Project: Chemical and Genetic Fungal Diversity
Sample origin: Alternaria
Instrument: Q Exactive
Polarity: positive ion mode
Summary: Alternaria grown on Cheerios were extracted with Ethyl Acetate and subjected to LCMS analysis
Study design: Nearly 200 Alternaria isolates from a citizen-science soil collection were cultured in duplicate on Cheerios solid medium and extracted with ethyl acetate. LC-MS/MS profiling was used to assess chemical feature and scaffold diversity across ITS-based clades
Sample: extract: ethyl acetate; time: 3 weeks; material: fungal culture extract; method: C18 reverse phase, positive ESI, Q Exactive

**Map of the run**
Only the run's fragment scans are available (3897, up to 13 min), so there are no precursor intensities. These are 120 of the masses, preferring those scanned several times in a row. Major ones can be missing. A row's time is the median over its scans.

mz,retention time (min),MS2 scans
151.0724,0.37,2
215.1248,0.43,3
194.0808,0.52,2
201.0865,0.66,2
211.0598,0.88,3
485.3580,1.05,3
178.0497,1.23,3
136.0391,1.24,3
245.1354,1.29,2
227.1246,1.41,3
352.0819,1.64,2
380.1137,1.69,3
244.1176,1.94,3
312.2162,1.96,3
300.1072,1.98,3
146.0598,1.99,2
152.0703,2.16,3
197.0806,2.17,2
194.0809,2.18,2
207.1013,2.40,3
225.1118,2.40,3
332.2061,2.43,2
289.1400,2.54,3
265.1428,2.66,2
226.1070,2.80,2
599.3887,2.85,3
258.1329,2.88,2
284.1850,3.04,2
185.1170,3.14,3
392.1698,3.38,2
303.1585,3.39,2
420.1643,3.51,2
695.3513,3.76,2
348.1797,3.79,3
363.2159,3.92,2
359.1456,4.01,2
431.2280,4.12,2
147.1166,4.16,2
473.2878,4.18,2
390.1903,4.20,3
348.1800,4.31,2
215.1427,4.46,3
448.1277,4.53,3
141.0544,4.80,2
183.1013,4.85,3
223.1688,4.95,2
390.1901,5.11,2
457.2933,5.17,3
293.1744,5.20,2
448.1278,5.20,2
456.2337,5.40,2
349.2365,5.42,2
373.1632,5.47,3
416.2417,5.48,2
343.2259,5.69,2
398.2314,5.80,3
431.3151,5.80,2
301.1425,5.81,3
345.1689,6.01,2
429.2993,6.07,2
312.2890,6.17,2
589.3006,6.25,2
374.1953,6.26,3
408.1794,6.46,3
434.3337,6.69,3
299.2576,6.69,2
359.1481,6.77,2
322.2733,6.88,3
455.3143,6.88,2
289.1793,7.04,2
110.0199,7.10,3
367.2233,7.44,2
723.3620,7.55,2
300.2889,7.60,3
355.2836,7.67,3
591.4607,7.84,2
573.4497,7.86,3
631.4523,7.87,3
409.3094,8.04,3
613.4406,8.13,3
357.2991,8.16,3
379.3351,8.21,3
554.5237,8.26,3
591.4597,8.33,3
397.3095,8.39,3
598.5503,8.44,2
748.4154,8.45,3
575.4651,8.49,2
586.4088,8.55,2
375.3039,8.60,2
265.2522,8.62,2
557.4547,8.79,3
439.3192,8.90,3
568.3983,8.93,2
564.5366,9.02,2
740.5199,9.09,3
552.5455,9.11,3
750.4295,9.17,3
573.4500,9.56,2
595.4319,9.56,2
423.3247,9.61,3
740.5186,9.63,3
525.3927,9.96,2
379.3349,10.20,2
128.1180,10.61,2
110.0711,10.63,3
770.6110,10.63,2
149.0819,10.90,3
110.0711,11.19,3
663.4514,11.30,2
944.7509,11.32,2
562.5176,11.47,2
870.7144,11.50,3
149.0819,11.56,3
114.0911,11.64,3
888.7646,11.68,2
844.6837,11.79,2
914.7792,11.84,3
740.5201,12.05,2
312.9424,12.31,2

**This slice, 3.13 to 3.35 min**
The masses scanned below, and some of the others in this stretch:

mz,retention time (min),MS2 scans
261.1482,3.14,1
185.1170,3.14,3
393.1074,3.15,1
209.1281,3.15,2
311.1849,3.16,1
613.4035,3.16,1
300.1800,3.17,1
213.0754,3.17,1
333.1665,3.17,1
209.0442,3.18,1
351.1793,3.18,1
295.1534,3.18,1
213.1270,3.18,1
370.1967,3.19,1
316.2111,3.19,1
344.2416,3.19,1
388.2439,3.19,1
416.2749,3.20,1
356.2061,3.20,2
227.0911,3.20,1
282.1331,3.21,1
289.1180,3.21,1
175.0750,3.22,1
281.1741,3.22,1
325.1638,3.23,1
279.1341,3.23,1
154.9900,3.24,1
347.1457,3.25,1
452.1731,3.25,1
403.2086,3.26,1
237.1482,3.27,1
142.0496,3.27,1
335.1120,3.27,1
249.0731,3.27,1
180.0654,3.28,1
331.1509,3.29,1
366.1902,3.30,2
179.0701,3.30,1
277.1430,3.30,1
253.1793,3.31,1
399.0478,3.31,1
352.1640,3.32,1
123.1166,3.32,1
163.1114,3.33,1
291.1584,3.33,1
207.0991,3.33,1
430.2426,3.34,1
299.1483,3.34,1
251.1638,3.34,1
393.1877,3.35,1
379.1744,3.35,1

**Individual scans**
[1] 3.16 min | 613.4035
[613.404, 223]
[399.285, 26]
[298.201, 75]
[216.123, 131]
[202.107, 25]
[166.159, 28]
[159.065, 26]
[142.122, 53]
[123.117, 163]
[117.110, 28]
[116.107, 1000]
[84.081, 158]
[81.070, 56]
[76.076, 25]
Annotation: Ion formula probably C32H57N2O9+. Confidence 0.78.
Annotated peaks:
- 613.404 precursor
- 298.201 C16H28NO4+
- 216.123 C10H18NO4+
- 142.122 C8H16NO+
- 123.117 C9H15+
- 116.107 C6H14NO+
- 84.081 C5H10N+
- 81.070 C6H9+

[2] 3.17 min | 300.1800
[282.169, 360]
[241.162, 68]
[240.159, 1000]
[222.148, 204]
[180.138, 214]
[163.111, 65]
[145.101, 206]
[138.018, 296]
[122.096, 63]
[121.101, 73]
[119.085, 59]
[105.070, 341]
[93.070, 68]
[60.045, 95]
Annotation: The ion is C15H26NO5+. Confidence 0.99.
Annotated peaks:
- 282.169 C15H24NO4+ (loss of H2O)
- 240.159 C13H22NO3+ (loss of C2H4O2)
- 222.148 C13H20NO2+ (loss of C2H6O3)
- 180.138 C11H18NO+ (loss of C4H8O4)
- 163.111 C11H15O+ (loss of C4H11NO4)
- 145.101 C11H13+
- 138.018 C6H4NO3+
- 122.096 C8H12N+ (loss of C7H14O5)
- 119.085 C9H11+ (loss of C6H15NO5)
- 105.070 C8H9+ (loss of C7H17NO5)
- 93.070 C7H9+
- 60.045 C2H6NO+

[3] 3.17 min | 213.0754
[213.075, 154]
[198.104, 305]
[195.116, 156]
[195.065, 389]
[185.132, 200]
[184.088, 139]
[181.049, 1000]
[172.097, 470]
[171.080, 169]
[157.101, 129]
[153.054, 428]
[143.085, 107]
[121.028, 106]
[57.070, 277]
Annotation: Likely formula C10H12O5 ([M+H]+, ion C10H13O5+). Confidence 0.80.
Annotated peaks:
- 213.075 precursor
- 195.065 C10H11O4+ (loss of H2O)
- 181.049 C9H9O4+ (loss of CH4O)
- 153.054 C8H9O3+ (loss of C2H4O2)
- 121.028 C7H5O2+ (loss of C3H8O3)
- 57.070 C4H9+ (loss of C6H4O5)

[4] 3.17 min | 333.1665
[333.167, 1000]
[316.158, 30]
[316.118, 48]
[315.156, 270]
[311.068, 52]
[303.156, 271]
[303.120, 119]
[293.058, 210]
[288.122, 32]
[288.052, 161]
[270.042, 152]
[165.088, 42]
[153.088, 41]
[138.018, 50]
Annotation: Ion formula probably C17H26NaO5+. Confidence 0.83.
Annotated peaks:
- 333.167 precursor
- 315.156 C17H24NaO4+ (loss of H2O)
- 303.156 C16H24NaO4+ (loss of CH2O)
- 303.120 C15H20NaO5+ (loss of C2H6)
- 165.088 C8H14NaO2+ (loss of C9H12O3)
- 153.088 C7H14NaO2+ (loss of C10H12O3)

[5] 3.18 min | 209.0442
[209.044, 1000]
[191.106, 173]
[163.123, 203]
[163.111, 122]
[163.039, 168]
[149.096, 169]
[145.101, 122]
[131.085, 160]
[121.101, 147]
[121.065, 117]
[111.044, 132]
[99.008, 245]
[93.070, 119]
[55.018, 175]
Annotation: Mass differences fit CH2O2 to 163.039. By mass alone: 121.065 C8H9O+, 111.044 C6H7O2+, 99.008 C4H3O3+, 55.018 C3H3O+.

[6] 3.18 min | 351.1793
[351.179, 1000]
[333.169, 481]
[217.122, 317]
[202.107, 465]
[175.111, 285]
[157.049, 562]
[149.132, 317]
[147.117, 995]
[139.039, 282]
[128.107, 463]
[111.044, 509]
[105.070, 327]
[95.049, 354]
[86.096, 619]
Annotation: Mass differences fit H2O to 333.169. By mass alone: 157.049 C7H9O4+, 149.132 C11H17+, 139.039 C7H7O3+, 128.107 C7H14NO+, 111.044 C6H7O2+, 105.070 C8H9+, 95.049 C6H7O+, 86.096 C5H12N+. Commonly read as 86.096 (leucine or isoleucine immonium), though other structures fit.

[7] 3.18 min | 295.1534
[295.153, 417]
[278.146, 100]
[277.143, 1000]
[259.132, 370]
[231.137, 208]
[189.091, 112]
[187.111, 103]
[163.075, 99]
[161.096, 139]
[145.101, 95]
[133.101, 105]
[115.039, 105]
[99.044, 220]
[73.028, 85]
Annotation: Likely formula C16H22O5 ([M+H]+, ion C16H23O5+). Confidence 0.92.
Annotated peaks:
- 295.153 precursor
- 277.143 C16H21O4+ (loss of H2O)
- 259.132 C16H19O3+ (loss of 2 H2O)
- 231.137 C15H19O2+ (loss of CH2O2 + H2O)
- 189.091 C12H13O2+ (loss of C4H10O3)
- 187.111 C13H15O+ (loss of C3H8O4)
- 163.075 C10H11O2+ (loss of C6H12O3)
- 161.096 C11H13O+ (loss of C5H10O4)
- 145.101 C11H13+ (loss of C5H10O5)
- 115.039 C5H7O3+ (loss of C11H16O2)
- 99.044 C5H7O2+ (loss of C11H16O3)
- 73.028 C3H5O2+

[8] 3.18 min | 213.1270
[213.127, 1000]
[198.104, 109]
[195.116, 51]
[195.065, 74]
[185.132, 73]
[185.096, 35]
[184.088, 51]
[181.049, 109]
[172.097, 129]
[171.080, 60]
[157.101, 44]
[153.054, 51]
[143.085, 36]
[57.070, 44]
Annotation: Ion formula probably C15H17O+. Confidence 0.79.
Annotated peaks:
- 213.127 precursor
- 198.104 C14H14O+•
- 195.116 C15H15+ (loss of H2O)
- 185.132 C14H17+ (loss of CO)
- 185.096 C13H13O+ (loss of C2H4)
- 184.088 C13H12O+•
- 171.080 C12H11O+ (loss of C3H6)
- 157.101 C12H13+ (loss of C3H4O)
- 143.085 C11H11+ (loss of C4H6O)
- 57.070 C4H9+ (loss of C11H8O)

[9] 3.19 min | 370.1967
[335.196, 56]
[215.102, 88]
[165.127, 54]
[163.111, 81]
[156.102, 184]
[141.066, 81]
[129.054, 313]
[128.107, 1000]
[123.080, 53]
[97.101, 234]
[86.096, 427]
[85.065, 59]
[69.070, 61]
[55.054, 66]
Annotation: Likely formula C17H27N3O6 ([M+H]+, ion C17H28N3O6+). Confidence 0.80.
Annotated peaks:
- 215.102 C9H15N2O4+ (loss of C8H13NO2)
- 165.127 C11H17O+
- 163.111 C11H15O+
- 156.102 C8H14NO2+
- 141.066 C6H9N2O2+
- 129.054 C6H9O3+
- 128.107 C7H14NO+
- 123.080 C8H11O+
- 97.101 C7H13+
- 86.096 C5H12N+
- 85.065 C5H9O+
- 69.070 C5H9+
- 55.054 C4H7+

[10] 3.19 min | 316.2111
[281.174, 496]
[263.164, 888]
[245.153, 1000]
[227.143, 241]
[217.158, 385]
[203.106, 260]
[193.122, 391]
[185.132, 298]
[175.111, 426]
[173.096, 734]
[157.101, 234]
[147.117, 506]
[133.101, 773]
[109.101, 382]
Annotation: Likely formula C16H26O5 ([M+NH4]+, ion C16H30NO5+). Confidence 0.98.
Annotated peaks:
- 281.174 C16H25O4+ (loss of H2O + NH3)
- 263.164 C16H23O3+ (loss of 2 H2O + NH3)
- 245.153 C16H21O2+
- 227.143 C16H19O+
- 217.158 C15H21O+
- 203.106 C13H15O2+
- 185.132 C14H17+
- 173.096 C12H13O+
- 157.101 C12H13+
- 109.101 C8H13+

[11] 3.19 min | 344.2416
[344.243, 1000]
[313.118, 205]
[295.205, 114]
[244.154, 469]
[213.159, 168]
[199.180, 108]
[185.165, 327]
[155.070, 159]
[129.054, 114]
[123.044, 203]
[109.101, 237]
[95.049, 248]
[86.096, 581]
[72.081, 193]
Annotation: Likely formula C18H33NO5 ([M+H]+, ion C18H34NO5+). A better scan would help confirm this. Confidence 0.82.
Chance of each structure for C18H33NO5 [M+H]+:
- 0.06 CC(C)OC(=O)CCC(=O)OCCN1C(C)(C)CC(O)CC1(C)C (in silico)
- 0.05 COC(C)C(=O)CCC(=O)OCCN1C(C)(C)CC(O)CC1(C)C
- 0.03 CCCOC(=O)CCC(=O)OCCN1C(C)(C)CC(O)CC1(C)C (in silico)
- 0.86 not listed
Annotated peaks:
- 344.243 precursor
- 244.154 C12H22NO4+ (loss of C6H12O)
- 155.070 C8H11O3+ (loss of C10H23NO2)
- 129.054 C6H9O3+
- 123.044 C7H7O2+
- 109.101 C8H13+
- 95.049 C6H7O+
- 86.096 C5H12N+
- 72.081 C4H10N+

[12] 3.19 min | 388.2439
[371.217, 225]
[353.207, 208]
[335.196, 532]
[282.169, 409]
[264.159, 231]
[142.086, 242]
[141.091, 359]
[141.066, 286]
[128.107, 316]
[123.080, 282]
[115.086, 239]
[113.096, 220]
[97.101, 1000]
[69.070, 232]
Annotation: Likely formula C18H30N2O6 ([M+NH4]+, ion C18H34N3O6+). Confidence 0.80.
Annotated peaks:
- 371.217 C18H31N2O6+ (loss of NH3)
- 353.207 C18H29N2O5+ (loss of H2O + NH3)
- 335.196 C18H27N2O4+ (loss of 2 H2O + NH3)
- 282.169 C15H24NO4+ (loss of C3H10N2O2)
- 264.159 C15H22NO3+
- 142.086 C7H12NO2+
- 141.091 C8H13O2+
- 141.066 C6H9N2O2+
- 128.107 C7H14NO+
- 123.080 C8H11O+
- 115.086 C5H11N2O+
- 113.096 C7H13O+
- 97.101 C7H13+
- 69.070 C5H9+

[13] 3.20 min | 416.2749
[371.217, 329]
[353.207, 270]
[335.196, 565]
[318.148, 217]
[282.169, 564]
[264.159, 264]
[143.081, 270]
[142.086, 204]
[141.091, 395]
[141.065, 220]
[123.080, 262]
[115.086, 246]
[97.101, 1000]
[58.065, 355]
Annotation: Ranked ion formulas (unconfirmed): C20H38N3O6+, score 0.40. Mass differences fit C2H7N to 371.217. By mass alone: 143.081 C6H11N2O2+, 142.086 C7H12NO2+, 141.091 C8H13O2+, 141.065 C6H9N2O2+, 123.080 C8H11O+, 115.086 C5H11N2O+, 97.101 C7H13+, 58.065 C3H8N+.

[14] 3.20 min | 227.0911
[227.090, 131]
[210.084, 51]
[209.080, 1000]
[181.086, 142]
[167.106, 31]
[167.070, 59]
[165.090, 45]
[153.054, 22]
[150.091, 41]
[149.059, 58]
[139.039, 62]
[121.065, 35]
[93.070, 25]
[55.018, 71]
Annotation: Likely formula C11H14O5 ([M+H]+, ion C11H15O5+). Confidence 1.00.
Annotated peaks:
- 227.090 precursor
- 209.080 C11H13O4+ (loss of H2O)
- 181.086 C10H13O3+ (loss of CH2O2)
- 167.070 C9H11O3+ (loss of C2H4O2)
- 165.090 C10H13O2+ (loss of CH2O3)
- 149.059 C9H9O2+ (loss of C2H6O3)
- 139.039 C7H7O3+ (loss of C4H8O2)
- 55.018 C3H3O+ (loss of C8H12O4)

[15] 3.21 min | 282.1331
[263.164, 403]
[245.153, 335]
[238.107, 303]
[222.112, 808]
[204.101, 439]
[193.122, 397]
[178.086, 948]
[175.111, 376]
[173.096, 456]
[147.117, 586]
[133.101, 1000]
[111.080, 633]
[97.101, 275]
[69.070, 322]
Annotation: Ion formula probably C14H20NO5+. Confidence 0.76.
Annotated peaks:
- 238.107 C12H16NO4+ (loss of C2H4O)
- 222.112 C12H16NO3+ (loss of C2H4O2)
- 204.101 C12H14NO2+ (loss of C2H6O3)
- 193.122 C12H17O2+ (loss of C2H3NO3)
- 178.086 C10H12NO2+ (loss of C4H8O3)
- 175.111 C12H15O+ (loss of C2H5NO4)
- 173.096 C12H13O+ (loss of C2H7NO4)
- 111.080 C7H11O+ (loss of C7H9NO4)
- 97.101 C7H13+ (loss of C7H7NO5)
- 69.070 C5H9+

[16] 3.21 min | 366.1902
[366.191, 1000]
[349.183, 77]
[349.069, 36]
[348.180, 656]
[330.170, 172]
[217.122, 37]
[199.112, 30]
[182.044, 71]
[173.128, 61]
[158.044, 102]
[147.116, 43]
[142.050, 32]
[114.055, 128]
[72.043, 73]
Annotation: Likely formula C19H27NO6 ([M+H]+, ion C19H28NO6+). Confidence 0.86.
Annotated peaks:
- 366.191 precursor
- 348.180 C19H26NO5+ (loss of H2O)
- 330.170 C19H24NO4+ (loss of 2 H2O)
- 217.122 C14H17O2+ (loss of C5H11NO4)
- 199.112 C14H15O+ (loss of C5H13NO5)
- 182.044 C8H8NO4+ (loss of C11H20O2)
- 158.044 C6H8NO4+
- 142.050 C6H8NO3+
- 114.055 C5H8NO2+

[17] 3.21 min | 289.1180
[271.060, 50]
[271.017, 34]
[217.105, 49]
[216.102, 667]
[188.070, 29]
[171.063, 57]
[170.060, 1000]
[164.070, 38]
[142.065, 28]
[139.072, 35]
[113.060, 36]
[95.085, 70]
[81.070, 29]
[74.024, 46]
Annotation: Tentatively CCOC(=O)C1NC(C(=O)O)Cc2c1[nH]c1ccccc21 or a related isomer (C15H16N2O4, [M+H]+). Confidence 0.50. Class: Harmala alkaloids.
Chance of each structure for C15H16N2O4 [M+H]+:
- 0.35 CCOC(=O)C1NC(C(=O)O)Cc2c1[nH]c1ccccc21
- 0.03 O=C(O)CCC1NC(C(=O)O)Cc2c1[nH]c1ccccc21
- 0.62 not listed
Annotated peaks:
- 216.102 C13H14NO2+ (loss of C2H3NO2)
- 170.060 C11H8NO+ (loss of C4H9NO3)
- 95.085 C7H11+ (loss of C8H6N2O4)
- 74.024 C2H4NO2+

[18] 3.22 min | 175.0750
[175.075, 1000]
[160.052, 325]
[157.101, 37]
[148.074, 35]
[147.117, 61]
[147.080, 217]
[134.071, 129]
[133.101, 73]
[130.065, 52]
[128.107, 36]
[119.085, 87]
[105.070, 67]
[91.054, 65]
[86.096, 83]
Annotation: Mass differences fit CO to 147.080. By mass alone: 134.071 C7H8N3+, 130.065 C9H8N+, 128.107 C7H14NO+, 119.085 C9H11+, 105.070 C8H9+, 91.054 C7H7+, 86.096 C5H12N+. Commonly read as 130.065 (indole methylene), 91.054 (benzyl or tropylium), 86.096 (leucine or isoleucine immonium), though other structures fit.

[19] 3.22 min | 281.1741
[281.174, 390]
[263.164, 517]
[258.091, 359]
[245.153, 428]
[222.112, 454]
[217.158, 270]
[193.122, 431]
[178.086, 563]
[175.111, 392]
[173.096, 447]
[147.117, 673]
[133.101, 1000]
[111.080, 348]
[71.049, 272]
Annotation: Likely formula C16H24O4 ([M+H]+, ion C16H25O4+). Confidence 0.73.
Chance of each structure for C16H24O4 [M+H]+:
- 0.12 CC1CCCC=CC2CC(O)CC2C(O)C=CC(=O)O1
- 0.88 not listed
Annotated peaks:
- 281.174 precursor
- 263.164 C16H23O3+ (loss of H2O)
- 245.153 C16H21O2+ (loss of 2 H2O)
- 217.158 C15H21O+ (loss of CH2O2 + H2O)
- 193.122 C12H17O2+ (loss of C4H8O2)
- 175.111 C12H15O+ (loss of C4H10O3)
- 111.080 C7H11O+ (loss of C9H14O3)
- 71.049 C4H7O+

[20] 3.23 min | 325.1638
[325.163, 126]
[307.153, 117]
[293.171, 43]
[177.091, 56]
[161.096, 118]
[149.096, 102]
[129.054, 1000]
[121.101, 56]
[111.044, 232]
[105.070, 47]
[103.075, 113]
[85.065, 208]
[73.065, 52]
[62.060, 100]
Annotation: Likely formula C17H24O6 ([M+H]+, ion C17H25O6+). Confidence 0.80.
Annotated peaks:
- 325.163 precursor
- 307.153 C17H23O5+ (loss of H2O)
- 177.091 C11H13O2+ (loss of C6H12O4)
- 161.096 C11H13O+ (loss of C6H12O5)
- 149.096 C10H13O+ (loss of C7H12O5)
- 129.054 C6H9O3+ (loss of C11H16O3)
- 111.044 C6H7O2+
- 105.070 C8H9+
- 103.075 C5H11O2+
- 85.065 C5H9O+
- 73.065 C4H9O+

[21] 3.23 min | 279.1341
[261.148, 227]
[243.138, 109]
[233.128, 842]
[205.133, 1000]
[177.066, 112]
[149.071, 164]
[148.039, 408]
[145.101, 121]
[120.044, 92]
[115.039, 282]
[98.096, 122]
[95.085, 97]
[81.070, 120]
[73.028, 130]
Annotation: Ion formula probably C14H19N2O4+. Confidence 0.69.
Annotated peaks:
- 233.128 C13H17N2O2+ (loss of CH2O2)
- 205.133 C12H17N2O+ (loss of C2H2O3)
- 177.066 C9H9N2O2+ (loss of C5H10O2)
- 149.071 C8H9N2O+ (loss of C6H10O3)
- 148.039 C8H6NO2+ (loss of C6H13NO2)
- 145.101 C11H13+ (loss of C3H6N2O4)
- 120.044 C7H6NO+ (loss of C7H13NO3)
- 115.039 C5H7O3+ (loss of C9H12N2O)
- 98.096 C6H12N+ (loss of C8H7NO4)
- 95.085 C7H11+ (loss of C7H8N2O4)
- 81.070 C6H9+ (loss of C8H10N2O4)
- 73.028 C3H5O2+

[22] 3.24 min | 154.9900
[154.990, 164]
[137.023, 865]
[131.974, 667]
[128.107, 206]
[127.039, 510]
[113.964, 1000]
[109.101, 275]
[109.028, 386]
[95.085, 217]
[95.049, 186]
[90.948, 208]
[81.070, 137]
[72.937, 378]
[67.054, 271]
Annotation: Likely iron adduct ion: FeC4H7N2O+. Confidence 0.93.

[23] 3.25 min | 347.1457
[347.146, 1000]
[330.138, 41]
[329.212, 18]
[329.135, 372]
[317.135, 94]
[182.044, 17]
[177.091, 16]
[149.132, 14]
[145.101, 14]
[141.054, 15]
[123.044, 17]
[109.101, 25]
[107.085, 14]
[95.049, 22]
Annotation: Appears at about the same time as scan 20, and the two masses fit one molecule, C17H24O6, as [M+H]+ there and [M+Na]+ here. The ion is then C17H24NaO6+.
Annotated peaks:
- 347.146 precursor
- 329.135 C17H22NaO5+ (loss of H2O)
- 317.135 C16H22NaO5+ (loss of CH2O)
- 177.091 C11H13O2+ (loss of C6H11NaO4)
- 123.044 C7H7O2+
- 109.101 C8H13+
- 95.049 C6H7O+

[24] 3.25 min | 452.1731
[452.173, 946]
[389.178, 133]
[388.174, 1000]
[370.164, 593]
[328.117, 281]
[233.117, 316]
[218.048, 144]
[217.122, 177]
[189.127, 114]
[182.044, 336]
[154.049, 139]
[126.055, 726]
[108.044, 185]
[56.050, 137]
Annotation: Ranked ion formulas (unconfirmed): C22H30NO7S+, score 0.73. Under C22H30NO7S+: peaks explained: 388.174 C21H26NO6+, 370.164 C21H24NO5+, 328.117 C18H18NO5+, 233.117 C14H17O3+, 218.048 C8H12NO4S+, 217.122 C14H17O2+, 189.127 C13H17O+, 182.044 C8H8NO4+, 154.049 C7H8NO3+.

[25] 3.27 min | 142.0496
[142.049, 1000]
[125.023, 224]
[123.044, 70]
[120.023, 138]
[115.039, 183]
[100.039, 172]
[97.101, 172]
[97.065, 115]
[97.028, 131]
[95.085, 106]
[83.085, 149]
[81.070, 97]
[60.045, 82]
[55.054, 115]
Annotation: The ion is C6H8NO3+. A better scan would help confirm this.

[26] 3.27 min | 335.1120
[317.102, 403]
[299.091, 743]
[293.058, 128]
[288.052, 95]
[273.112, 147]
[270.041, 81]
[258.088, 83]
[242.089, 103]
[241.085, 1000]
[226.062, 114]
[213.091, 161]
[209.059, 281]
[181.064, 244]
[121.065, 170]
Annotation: Likely formula C17H18O7 ([M+H]+, ion C17H19O7+). Confidence 0.95.
Annotated peaks:
- 317.102 C17H17O6+ (loss of H2O)
- 299.091 C17H15O5+ (loss of 2 H2O)
- 273.112 C16H17O4+ (loss of CH2O3)
- 241.085 C15H13O3+ (loss of C2H6O4)
- 226.062 C14H10O3+•
- 213.091 C14H13O2+ (loss of C3H6O5)
- 209.059 C14H9O2+
- 181.064 C13H9O+ (loss of C4H10O6)
- 121.065 C8H9O+

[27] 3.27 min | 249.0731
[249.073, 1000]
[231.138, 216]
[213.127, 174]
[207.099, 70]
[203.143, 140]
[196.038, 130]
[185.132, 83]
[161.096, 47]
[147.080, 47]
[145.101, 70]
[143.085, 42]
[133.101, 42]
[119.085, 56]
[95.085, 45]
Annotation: Appears at about the same time as scan 14, and together they fit one molecule, C11H14O5, as [M+H]+ there and [M+Na]+ here. The ion is then C11H14NaO5+.

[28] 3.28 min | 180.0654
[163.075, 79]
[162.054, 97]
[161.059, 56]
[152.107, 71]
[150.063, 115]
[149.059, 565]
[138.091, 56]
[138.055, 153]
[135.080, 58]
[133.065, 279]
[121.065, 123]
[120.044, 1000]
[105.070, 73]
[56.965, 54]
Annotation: Likely formula C9H9NO3 ([M+H]+, ion C9H10NO3+). Confidence 0.96.
Chance of each structure for C9H9NO3 [M+H]+:
- 0.52 N-Acetylanthranilic acid, CC(=O)Nc1ccccc1C(=O)O
- 0.07 1-(3-hydroxy-3H-2,1-benzoxazol-1-yl)ethanone, CC(=O)N1OC(O)c2ccccc21
- 0.41 not listed
Annotated peaks:
- 162.054 C9H8NO2+ (loss of H2O)
- 138.055 C7H8NO2+ (loss of C2H2O)
- 121.065 C8H9O+ (loss of CHNO2)
- 120.044 C7H6NO+ (loss of C2H4O2)
- 105.070 C8H9+ (loss of CHNO3)

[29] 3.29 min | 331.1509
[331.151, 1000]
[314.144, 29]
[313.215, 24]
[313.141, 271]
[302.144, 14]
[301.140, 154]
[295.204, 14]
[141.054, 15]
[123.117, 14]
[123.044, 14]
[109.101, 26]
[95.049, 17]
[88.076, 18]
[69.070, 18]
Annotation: Likely formula C17H24O5 ([M+Na]+, ion C17H24NaO5+). Confidence 0.71.
Annotated peaks:
- 331.151 precursor
- 313.141 C17H22NaO4+ (loss of H2O)
- 301.140 C16H22NaO4+ (loss of CH2O)
- 141.054 C7H9O3+ (loss of C10H15NaO2)
- 123.117 C9H15+
- 123.044 C7H7O2+
- 109.101 C8H13+
- 95.049 C6H7O+
- 69.070 C5H9+

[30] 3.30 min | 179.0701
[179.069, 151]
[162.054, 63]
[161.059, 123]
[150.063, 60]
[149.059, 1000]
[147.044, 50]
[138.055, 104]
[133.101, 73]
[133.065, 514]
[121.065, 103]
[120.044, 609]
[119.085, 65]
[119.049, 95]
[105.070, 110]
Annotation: Likely formula C10H10O3 ([M+H]+, ion C10H11O3+). Confidence 0.86.
Annotated peaks:
- 179.069 precursor
- 161.059 C10H9O2+ (loss of H2O)
- 149.059 C9H9O2+ (loss of CH2O)
- 147.044 C9H7O2+ (loss of CH4O)
- 133.065 C9H9O+ (loss of CH2O2)
- 121.065 C8H9O+ (loss of C2H2O2)
- 119.049 C8H7O+ (loss of C2H4O2)
- 105.070 C8H9+ (loss of C2H2O3)

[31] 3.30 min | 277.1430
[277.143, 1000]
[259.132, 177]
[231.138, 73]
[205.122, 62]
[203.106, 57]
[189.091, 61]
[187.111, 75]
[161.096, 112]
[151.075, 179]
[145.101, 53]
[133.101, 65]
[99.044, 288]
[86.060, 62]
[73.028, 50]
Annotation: The ion is C16H21O4+. Confidence 1.00.
Annotated peaks:
- 277.143 precursor
- 259.132 C16H19O3+ (loss of H2O)
- 231.138 C15H19O2+ (loss of CH2O2)
- 205.122 C13H17O2+ (loss of C3H4O2)
- 203.106 C13H15O2+ (loss of C3H6O2)
- 189.091 C12H13O2+ (loss of C4H8O2)
- 187.111 C13H15O+ (loss of C3H6O3)
- 161.096 C11H13O+ (loss of C5H8O3)
- 151.075 C9H11O2+ (loss of C7H10O2)
- 145.101 C11H13+ (loss of C5H8O4)
- 99.044 C5H7O2+ (loss of C11H14O2)
- 73.028 C3H5O2+

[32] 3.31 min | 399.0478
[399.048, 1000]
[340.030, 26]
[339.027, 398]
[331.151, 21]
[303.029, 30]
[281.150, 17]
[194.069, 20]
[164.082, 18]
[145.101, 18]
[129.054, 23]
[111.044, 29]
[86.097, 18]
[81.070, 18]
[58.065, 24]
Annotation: Ion formula probably C15H18Cl2N2NaO5+. Another ion of the same compound would help confirm this. Confidence 0.69.
Annotated peaks:
- 399.048 precursor
- 339.027 C13H14Cl2N2NaO3+ (loss of C2H4O2)
- 303.029 C12H13Cl2N2O3+ (loss of C3H5NaO2)
- 145.101 C11H13+
- 129.054 C6H9O3+
- 111.044 C6H7O2+
- 86.097 C5H12N+
- 81.070 C6H9+
- 58.065 C3H8N+

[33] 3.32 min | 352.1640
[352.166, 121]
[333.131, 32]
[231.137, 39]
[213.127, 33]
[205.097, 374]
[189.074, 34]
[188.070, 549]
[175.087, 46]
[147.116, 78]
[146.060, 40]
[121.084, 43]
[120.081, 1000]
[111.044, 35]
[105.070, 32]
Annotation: Level 3: C20H21N3O3 | [M+H]+ | H-phe-trp-oh or isomer | NC(Cc1ccccc1)C(=O)NC(Cc1c[nH]c2ccccc12)C(=O)O.
Annotated peaks:
- 352.166 precursor
- 205.097 C11H13N2O2+ (loss of C9H9NO)
- 188.070 C11H10NO2+ (loss of C9H12N2O)
- 175.087 C10H11N2O+ (loss of C10H11NO2)
- 146.060 C9H8NO+
- 120.081 C8H10N+

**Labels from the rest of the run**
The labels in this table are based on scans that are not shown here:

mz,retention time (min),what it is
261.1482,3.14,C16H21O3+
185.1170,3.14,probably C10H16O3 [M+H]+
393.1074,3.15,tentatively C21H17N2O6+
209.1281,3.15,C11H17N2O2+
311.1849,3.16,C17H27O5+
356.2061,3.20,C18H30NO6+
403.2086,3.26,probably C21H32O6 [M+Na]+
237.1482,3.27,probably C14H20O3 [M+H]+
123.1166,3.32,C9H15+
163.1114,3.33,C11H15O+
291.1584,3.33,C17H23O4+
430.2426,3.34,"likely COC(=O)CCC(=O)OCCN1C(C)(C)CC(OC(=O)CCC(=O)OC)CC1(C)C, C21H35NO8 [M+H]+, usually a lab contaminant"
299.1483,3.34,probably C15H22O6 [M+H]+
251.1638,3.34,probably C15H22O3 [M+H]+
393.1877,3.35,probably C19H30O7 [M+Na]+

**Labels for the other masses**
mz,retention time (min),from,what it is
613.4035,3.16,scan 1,tentatively C32H57N2O9+
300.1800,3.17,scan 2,C15H26NO5+
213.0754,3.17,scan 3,probably C10H12O5 [M+H]+
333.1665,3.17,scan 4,tentatively C17H26NaO5+
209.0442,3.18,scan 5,unlabelled
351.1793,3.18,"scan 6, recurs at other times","unlabelled (perhaps background, or a peak's tail)"
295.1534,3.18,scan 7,probably C16H22O5 [M+H]+
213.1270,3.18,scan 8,tentatively C15H17O+
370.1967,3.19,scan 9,probably C17H27N3O6 [M+H]+
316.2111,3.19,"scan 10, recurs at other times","probably C16H26O5 [M+NH4]+ (perhaps background, or a peak's tail)"
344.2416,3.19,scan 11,probably C18H33NO5 [M+H]+
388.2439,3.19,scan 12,probably C18H30N2O6 [M+NH4]+
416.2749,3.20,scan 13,unlabelled
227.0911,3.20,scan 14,probably C11H14O5 [M+H]+
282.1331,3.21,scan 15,tentatively C14H20NO5+
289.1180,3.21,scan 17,"tentatively CCOC(=O)C1NC(C(=O)O)Cc2c1[nH]c1ccccc21 or an isomer, C15H16N2O4 [M+H]+"
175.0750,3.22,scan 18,unlabelled
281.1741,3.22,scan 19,probably C16H24O4 [M+H]+
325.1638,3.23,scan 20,probably C17H24O6 [M+H]+
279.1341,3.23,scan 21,tentatively C14H19N2O4+
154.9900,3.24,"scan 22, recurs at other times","probably an iron adduct ion (perhaps background, or a peak's tail)"
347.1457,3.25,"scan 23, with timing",probably [M+Na]+ of the molecule that gives 325.1638 (C17H24O6)
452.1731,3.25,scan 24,unlabelled
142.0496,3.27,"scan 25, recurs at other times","probably C6H8NO3+ (perhaps background, or a peak's tail)"
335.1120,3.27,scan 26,probably C17H18O7 [M+H]+
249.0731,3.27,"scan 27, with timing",probably [M+Na]+ of the molecule that gives 227.0911 (C11H14O5)
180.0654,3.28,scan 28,probably C9H9NO3 [M+H]+
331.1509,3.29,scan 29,probably C17H24O5 [M+Na]+
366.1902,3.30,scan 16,probably C19H27NO6 [M+H]+
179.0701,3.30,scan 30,probably C10H10O3 [M+H]+
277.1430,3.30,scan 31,C16H21O4+
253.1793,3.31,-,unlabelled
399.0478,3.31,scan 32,tentatively C15H18Cl2N2NaO5+
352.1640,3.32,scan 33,"tentatively H-phe-trp-oh or an isomer, C20H21N3O3 [M+H]+"
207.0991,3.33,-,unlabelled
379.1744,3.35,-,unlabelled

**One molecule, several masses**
- At 3.20 min, 2 masses probably come from one molecule, C11H14O5: 227.0911 [M+H]+ and 249.0731 [M+Na]+.
- At 3.23 min, 2 masses probably come from one molecule, C17H24O6: 325.1638 [M+H]+ and 347.1457 [M+Na]+.